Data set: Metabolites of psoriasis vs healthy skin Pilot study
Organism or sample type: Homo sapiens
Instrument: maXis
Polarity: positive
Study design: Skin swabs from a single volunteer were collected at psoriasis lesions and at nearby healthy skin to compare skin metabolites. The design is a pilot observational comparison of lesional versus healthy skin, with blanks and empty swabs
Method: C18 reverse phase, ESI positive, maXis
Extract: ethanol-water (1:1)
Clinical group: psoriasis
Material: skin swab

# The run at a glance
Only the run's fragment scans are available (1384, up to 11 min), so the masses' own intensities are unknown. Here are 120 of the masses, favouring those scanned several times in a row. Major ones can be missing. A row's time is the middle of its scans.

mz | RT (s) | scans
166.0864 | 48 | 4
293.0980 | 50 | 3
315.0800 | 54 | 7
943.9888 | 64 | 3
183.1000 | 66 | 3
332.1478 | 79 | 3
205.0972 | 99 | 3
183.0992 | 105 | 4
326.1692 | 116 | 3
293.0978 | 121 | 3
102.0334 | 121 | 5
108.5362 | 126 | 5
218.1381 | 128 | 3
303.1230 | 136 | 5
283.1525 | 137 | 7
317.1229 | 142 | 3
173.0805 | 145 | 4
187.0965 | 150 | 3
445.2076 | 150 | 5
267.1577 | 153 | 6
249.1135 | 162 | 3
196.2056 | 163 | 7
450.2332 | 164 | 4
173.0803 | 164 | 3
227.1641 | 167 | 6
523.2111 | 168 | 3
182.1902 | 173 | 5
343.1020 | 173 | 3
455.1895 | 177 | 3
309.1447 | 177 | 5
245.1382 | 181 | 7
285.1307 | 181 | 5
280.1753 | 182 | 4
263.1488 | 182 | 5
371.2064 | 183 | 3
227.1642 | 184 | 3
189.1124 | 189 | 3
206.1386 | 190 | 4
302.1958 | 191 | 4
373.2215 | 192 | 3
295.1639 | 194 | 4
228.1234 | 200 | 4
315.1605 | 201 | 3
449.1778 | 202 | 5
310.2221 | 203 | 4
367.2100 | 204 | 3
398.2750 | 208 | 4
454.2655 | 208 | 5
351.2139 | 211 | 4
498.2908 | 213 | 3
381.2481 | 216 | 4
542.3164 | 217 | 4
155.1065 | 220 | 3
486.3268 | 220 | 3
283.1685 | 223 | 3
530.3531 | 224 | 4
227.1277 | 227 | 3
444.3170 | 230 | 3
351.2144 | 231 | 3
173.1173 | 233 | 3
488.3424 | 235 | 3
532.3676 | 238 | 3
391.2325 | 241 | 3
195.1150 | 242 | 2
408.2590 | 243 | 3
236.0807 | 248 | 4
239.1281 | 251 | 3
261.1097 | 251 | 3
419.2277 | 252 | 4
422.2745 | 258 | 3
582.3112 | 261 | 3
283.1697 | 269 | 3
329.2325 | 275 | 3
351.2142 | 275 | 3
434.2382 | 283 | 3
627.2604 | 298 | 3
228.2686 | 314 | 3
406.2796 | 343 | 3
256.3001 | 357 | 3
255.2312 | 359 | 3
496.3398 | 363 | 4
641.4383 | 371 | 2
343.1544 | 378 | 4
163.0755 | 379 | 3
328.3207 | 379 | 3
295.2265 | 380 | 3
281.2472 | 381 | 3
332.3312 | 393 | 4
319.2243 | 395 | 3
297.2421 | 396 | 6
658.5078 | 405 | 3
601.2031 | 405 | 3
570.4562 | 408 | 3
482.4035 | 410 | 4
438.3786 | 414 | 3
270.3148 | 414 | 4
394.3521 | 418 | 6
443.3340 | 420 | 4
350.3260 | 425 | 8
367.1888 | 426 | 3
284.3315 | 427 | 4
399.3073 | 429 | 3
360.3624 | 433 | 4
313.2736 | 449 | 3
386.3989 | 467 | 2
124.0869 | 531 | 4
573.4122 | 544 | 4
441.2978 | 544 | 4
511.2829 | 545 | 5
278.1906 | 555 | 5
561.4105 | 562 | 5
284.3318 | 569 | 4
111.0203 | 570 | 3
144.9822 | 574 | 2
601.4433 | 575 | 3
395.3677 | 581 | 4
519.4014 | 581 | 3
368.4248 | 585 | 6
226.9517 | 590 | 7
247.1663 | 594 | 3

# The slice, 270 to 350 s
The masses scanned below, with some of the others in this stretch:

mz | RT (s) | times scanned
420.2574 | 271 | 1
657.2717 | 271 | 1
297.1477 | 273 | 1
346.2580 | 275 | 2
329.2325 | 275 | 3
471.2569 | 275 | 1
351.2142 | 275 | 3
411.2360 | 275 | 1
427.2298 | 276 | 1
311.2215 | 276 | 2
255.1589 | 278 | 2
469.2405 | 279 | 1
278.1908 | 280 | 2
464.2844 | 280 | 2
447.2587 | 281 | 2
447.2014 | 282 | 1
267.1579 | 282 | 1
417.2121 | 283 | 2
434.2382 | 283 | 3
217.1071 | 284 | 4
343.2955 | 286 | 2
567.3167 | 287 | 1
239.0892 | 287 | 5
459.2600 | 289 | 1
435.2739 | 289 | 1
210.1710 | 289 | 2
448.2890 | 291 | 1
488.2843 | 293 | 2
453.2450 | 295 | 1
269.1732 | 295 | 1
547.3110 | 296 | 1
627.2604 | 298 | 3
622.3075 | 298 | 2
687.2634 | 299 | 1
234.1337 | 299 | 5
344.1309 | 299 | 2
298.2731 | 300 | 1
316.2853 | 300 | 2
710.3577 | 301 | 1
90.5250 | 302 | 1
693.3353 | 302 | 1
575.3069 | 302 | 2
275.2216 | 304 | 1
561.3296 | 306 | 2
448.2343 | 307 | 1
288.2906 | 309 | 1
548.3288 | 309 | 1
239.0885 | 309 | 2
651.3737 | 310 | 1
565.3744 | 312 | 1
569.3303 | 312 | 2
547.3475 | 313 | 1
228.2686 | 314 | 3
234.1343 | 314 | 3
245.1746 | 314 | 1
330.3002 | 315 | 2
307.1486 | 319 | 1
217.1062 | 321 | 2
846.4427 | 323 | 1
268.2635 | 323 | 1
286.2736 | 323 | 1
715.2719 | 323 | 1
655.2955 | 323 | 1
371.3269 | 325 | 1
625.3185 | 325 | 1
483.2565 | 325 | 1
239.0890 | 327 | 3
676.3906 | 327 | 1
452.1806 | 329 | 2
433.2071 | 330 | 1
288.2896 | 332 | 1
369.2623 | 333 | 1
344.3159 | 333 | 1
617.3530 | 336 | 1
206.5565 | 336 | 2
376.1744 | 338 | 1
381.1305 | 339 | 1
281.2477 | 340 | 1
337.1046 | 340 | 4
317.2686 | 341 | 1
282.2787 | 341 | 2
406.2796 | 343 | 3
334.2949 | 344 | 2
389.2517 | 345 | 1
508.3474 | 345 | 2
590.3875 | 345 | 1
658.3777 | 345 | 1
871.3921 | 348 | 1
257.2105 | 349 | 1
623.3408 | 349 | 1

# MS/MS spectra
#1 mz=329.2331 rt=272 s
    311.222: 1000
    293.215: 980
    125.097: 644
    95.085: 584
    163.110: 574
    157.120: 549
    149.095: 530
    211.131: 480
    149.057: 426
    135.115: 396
Ion formula probably C18H33O5+. Much of the strong signal is not assigned to this ion.

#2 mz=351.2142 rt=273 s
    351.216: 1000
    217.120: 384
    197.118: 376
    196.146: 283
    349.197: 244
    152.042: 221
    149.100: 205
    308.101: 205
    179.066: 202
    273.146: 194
Ion formula probably C18H32NaO5+. Another ion of the same compound would help confirm this.

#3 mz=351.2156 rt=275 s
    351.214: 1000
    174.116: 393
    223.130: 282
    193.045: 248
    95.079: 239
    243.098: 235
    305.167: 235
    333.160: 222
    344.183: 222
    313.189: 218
Ion formula probably C18H32NaO5+. Another ion of the same compound would help confirm this. Much of the strong signal is not assigned to this ion.

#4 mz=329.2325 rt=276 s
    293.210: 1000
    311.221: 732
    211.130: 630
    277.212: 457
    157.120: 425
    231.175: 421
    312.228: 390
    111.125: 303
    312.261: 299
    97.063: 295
The ion is C18H33O5+. Much of the strong signal is not assigned to this ion.

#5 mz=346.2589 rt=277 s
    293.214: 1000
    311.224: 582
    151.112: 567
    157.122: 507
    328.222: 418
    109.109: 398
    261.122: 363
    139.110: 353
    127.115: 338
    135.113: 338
Ion formula probably C18H36NO5+. Another ion of the same compound would help confirm this. Much of the strong signal is not assigned to this ion.

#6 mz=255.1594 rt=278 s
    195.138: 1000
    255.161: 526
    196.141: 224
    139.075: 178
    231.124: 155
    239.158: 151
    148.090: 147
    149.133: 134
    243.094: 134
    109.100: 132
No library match. Formula: undetermined. Precursor loses C2H4O2 to 195.138, C6H10O4 to 109.100. Low-mass fragments fit 149.133 C11H17+.

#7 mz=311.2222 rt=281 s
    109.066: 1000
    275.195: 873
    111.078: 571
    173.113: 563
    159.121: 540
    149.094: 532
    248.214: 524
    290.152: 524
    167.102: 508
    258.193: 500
Ion formula probably C18H31O4+. A better scan would help confirm this. Much of the strong signal is not assigned to this ion.

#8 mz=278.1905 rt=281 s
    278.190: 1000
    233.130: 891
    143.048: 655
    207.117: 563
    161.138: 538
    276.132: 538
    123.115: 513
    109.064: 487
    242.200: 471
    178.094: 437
Ion formula probably C20H24N+. A better scan would help confirm this. Much of the strong signal is not assigned to this ion.

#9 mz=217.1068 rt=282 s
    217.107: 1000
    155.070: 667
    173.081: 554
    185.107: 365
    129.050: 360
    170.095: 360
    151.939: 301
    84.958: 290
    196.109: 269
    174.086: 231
Ion formula probably C10H17O5+. Another ion of the same compound would help confirm this.

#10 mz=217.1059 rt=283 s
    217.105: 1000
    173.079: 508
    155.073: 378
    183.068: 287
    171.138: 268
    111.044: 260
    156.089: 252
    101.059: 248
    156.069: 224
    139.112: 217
[M+Na]+ of C9H14N4O; best candidate, uncertain: Azimexon, CC(C)(N1CC1C#N)N1CC1C(N)=O.

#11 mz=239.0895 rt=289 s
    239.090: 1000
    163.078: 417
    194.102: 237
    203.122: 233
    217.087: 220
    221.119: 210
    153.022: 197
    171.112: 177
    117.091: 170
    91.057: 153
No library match. Formula: undetermined. Low-mass fragments fit 117.091 C6H13O2+.

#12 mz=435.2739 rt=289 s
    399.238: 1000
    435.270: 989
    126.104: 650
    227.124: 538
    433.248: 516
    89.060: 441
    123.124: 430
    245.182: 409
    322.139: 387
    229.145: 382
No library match. Formula: undetermined. Low-mass fragments fit 89.060 C4H9O2+. Often a marker: 89.060 (polyethylene glycol unit); isomers are possible.

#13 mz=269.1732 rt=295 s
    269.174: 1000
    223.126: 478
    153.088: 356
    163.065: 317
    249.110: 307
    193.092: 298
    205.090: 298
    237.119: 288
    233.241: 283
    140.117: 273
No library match. Formula: undetermined.

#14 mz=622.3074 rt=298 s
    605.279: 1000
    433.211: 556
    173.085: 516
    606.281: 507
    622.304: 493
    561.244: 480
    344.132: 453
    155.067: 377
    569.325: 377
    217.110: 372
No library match. Formula: undetermined. Precursor loses NH3 to 605.279.

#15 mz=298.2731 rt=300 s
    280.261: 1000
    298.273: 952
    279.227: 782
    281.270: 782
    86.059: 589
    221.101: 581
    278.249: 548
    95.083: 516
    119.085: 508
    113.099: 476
The ion is C18H36NO2+. A better scan would help confirm this. Much of the strong signal is not assigned to this ion.

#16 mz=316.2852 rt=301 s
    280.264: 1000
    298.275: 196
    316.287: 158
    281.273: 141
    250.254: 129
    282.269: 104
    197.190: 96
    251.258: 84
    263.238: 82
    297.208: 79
The ion is C18H38NO3+.
Fragment ions:
- 316.287 precursor
- 298.275 C18H36NO2+
- 280.264 C18H34NO+
- 197.190 C13H25O+
Candidates, with the chance of each:
- 0.24 FA 18:1+1O, CCCCCCCCC1OC1CCCCCCCC(=O)O as [M+NH4]+
- 0.05 Prosopine, CC(O)CCCCCCCCCCC1CCC(O)C(CO)N1 as [M+H]+
- 0.71 none of these

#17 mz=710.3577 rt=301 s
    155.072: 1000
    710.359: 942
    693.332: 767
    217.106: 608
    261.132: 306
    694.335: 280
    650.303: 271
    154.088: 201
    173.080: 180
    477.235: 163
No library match. Formula: undetermined. Precursor loses NH3 to 693.332.

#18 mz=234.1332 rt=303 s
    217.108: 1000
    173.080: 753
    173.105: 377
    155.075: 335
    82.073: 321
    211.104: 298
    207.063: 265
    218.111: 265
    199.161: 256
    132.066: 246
The ion is C10H20NO5+. A better scan would help confirm this.
Fragment ions:
- 217.108 C10H17O5+
- 173.080 C8H13O4+
- 132.066 C5H10NO3+
Candidates, with the chance of each:
- 0.10 Hopantenic acid, CC(C)(CO)C(O)C(=O)NCCCC(=O)O as [M+H]+
- 0.06 Lactone G (AA-DEG), O=C1CCCCC(=O)OCCOCCO1 as [M+NH4]+
- 0.84 none of these

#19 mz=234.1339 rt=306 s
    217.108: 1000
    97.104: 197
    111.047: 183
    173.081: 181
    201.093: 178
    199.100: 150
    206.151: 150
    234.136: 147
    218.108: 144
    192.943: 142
The ion is C10H20NO5+.

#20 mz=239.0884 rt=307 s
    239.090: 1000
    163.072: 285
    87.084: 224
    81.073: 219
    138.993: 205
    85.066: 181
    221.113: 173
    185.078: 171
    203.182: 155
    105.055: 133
The ion is C10H16NaO5+. Another ion of the same compound would help confirm this.

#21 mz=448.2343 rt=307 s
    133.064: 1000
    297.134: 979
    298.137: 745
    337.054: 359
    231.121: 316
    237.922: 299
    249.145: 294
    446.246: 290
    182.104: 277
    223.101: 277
The ion is C24H34NO7+. A better scan would help confirm this.

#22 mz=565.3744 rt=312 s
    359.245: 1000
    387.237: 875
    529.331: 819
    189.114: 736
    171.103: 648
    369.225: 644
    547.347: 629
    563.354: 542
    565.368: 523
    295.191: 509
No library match. Formula: undetermined.

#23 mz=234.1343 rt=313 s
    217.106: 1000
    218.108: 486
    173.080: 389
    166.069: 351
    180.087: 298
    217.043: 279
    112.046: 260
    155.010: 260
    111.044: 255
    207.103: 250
Ion formula probably C10H20NO5+.

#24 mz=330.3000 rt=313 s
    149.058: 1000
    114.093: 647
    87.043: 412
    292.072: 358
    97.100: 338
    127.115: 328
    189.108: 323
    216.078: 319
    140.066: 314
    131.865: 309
Ion formula probably C19H40NO3+. Much of the strong signal is not assigned to this ion.

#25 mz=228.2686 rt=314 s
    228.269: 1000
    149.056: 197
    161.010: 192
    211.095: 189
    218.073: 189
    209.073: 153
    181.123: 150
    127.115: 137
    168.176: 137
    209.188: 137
Ion formula probably C15H34N+. A better scan would help confirm this. Much of the strong signal is not assigned to this ion.

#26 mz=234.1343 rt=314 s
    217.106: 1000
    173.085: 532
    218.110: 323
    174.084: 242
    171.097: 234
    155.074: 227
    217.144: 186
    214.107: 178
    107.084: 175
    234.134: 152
The ion is C10H20NO5+. A better scan would help confirm this. Much of the strong signal is not assigned to this ion.

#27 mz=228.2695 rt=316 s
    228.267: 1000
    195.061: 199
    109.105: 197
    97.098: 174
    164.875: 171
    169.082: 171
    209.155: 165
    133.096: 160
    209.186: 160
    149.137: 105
Ion formula probably C15H34N+. A better scan would help confirm this. Much of the strong signal is not assigned to this ion.

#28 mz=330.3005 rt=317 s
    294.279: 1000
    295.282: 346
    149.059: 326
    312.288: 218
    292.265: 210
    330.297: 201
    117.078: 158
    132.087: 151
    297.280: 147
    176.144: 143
The ion is C19H40NO3+. Much of the strong signal is not assigned to this ion.

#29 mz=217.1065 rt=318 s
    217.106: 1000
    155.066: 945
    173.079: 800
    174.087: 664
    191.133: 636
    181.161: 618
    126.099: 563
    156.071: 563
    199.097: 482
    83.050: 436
Ion formula probably C10H17O5+. The call may need more than this one scan.

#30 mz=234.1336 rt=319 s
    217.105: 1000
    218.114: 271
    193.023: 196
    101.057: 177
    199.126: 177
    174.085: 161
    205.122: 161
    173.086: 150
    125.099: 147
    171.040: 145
The ion is C10H20NO5+.

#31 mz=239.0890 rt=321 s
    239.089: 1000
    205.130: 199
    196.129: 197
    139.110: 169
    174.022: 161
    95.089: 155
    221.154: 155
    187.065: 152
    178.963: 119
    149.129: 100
Ion formula probably C10H16NaO5+. Another ion of the same compound would help confirm this.

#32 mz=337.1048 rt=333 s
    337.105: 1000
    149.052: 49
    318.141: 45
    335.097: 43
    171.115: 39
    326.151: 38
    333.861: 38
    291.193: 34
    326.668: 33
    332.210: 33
The ion is C18H18NaO5+. Another ion of the same compound would help confirm this.

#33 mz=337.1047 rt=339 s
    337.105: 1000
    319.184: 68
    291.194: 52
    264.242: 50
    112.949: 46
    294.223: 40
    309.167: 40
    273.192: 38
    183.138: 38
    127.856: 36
The ion is C18H18NaO5+. Another ion of the same compound would help confirm this.

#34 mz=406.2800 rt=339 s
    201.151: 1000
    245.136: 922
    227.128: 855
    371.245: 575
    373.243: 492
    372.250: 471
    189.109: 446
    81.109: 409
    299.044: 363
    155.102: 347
The ion is C20H40NO7+. A better scan would help confirm this. Much of the strong signal is not assigned to this ion.

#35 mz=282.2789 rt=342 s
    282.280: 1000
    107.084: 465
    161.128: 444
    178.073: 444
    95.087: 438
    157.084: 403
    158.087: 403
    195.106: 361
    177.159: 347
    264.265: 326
The ion is C18H36NO+. A better scan would help confirm this. Much of the strong signal is not assigned to this ion.

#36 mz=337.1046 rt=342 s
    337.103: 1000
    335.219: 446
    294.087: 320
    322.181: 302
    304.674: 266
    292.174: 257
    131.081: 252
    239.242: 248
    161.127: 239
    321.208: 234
The ion is C18H18NaO5+. Another ion of the same compound would help confirm this. Much of the strong signal is not assigned to this ion.

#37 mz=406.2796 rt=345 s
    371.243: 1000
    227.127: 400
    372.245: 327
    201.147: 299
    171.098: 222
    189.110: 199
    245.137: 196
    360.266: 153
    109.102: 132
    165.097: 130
The ion is C20H40NO7+. A better scan would help confirm this.

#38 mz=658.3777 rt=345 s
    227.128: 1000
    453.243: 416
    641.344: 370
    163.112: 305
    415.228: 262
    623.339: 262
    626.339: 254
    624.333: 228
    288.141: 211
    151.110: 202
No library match. Formula: undetermined. Precursor loses H2O + NH3 to 623.339. Low-mass fragments fit 163.112 C11H15O+.

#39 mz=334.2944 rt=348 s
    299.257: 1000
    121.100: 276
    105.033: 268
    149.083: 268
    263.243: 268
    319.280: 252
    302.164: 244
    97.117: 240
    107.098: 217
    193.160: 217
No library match. Formula: undetermined. Precursor loses H2O + NH3 to 299.257. Low-mass fragments fit 121.100 C9H13+.

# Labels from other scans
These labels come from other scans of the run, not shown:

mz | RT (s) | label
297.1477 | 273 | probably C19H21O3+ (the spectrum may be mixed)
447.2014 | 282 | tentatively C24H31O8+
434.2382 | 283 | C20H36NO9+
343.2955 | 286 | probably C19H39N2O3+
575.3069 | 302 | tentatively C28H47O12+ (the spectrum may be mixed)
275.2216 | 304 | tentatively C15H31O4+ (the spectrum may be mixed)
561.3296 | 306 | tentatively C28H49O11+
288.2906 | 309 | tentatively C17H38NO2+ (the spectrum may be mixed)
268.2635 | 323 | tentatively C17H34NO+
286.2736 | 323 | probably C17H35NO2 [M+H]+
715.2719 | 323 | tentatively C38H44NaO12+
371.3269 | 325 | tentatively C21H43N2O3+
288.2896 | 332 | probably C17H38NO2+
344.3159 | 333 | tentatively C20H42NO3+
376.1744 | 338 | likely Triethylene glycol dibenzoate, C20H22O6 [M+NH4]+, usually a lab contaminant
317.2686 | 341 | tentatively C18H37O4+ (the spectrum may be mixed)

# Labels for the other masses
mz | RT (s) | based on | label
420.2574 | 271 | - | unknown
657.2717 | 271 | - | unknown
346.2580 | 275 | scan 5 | tentatively C18H36NO5+ (the spectrum may be mixed)
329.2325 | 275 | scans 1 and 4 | tentatively C18H33O5+ (the spectrum may be mixed)
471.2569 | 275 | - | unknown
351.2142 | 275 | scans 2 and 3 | tentatively C18H32NaO5+
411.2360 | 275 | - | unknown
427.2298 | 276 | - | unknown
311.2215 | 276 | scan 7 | tentatively C18H31O4+ (the spectrum may be mixed)
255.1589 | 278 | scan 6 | unknown
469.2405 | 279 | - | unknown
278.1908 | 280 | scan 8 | tentatively C20H24N+ (the spectrum may be mixed)
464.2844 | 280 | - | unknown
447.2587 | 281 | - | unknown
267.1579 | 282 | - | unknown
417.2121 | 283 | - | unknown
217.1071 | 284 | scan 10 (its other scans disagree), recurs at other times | tentatively Azimexon, C9H14N4O [M+Na]+ (perhaps background, or a peak's tail)
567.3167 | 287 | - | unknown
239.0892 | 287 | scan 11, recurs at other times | unknown (perhaps background, or a peak's tail)
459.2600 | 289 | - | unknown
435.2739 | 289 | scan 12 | unknown
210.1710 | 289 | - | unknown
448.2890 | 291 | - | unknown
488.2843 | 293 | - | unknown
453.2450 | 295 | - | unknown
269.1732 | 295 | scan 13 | unknown
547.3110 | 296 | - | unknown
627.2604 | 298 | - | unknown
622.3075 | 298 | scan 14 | unknown
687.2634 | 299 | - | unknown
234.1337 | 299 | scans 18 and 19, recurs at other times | probably C10H20NO5+ (perhaps background, or a peak's tail)
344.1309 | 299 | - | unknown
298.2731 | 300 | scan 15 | probably C18H36NO2+ (the spectrum may be mixed)
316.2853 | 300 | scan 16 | C18H38NO3+
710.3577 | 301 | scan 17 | unknown
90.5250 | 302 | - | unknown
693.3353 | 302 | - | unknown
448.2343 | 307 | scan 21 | probably C24H34NO7+
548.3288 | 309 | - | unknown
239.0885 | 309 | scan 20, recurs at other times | probably C10H16NaO5+ (perhaps background, or a peak's tail)
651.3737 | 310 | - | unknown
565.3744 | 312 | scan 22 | unknown
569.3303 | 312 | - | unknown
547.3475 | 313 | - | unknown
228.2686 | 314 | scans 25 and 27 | tentatively C15H34N+ (the spectrum may be mixed)
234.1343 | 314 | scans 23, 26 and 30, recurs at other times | tentatively C10H20NO5+ (perhaps background, or a peak's tail)
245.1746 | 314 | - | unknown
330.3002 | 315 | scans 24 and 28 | tentatively C19H40NO3+ (the spectrum may be mixed)
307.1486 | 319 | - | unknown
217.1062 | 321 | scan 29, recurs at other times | tentatively C10H17O5+ (perhaps background, or a peak's tail)
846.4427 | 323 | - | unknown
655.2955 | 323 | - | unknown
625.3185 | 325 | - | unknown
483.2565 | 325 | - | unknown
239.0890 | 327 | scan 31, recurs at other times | tentatively C10H16NaO5+ (perhaps background, or a peak's tail)
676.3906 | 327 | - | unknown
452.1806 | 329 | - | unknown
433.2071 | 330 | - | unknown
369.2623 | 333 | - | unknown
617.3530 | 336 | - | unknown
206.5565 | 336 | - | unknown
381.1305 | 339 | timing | probably [M+Na]+ of the molecule that gives 376.1744 (likely Triethylene glycol dibenzoate), usually a lab contaminant
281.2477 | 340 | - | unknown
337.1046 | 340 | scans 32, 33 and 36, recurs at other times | probably C18H18NaO5+ (perhaps background, or a peak's tail)
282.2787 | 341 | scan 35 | probably C18H36NO+ (the spectrum may be mixed)
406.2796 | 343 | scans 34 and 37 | probably C20H40NO7+ (the spectrum may be mixed)
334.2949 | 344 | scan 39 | unknown
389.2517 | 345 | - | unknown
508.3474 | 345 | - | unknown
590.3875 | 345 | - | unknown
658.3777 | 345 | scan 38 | unknown
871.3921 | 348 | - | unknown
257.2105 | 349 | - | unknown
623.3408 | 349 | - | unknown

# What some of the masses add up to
- At 338 s, 2 masses probably come from one molecule, likely Triethylene glycol dibenzoate (C20H22O6), usually a lab contaminant: 376.1744 [M+NH4]+ and 381.1305 [M+Na]+.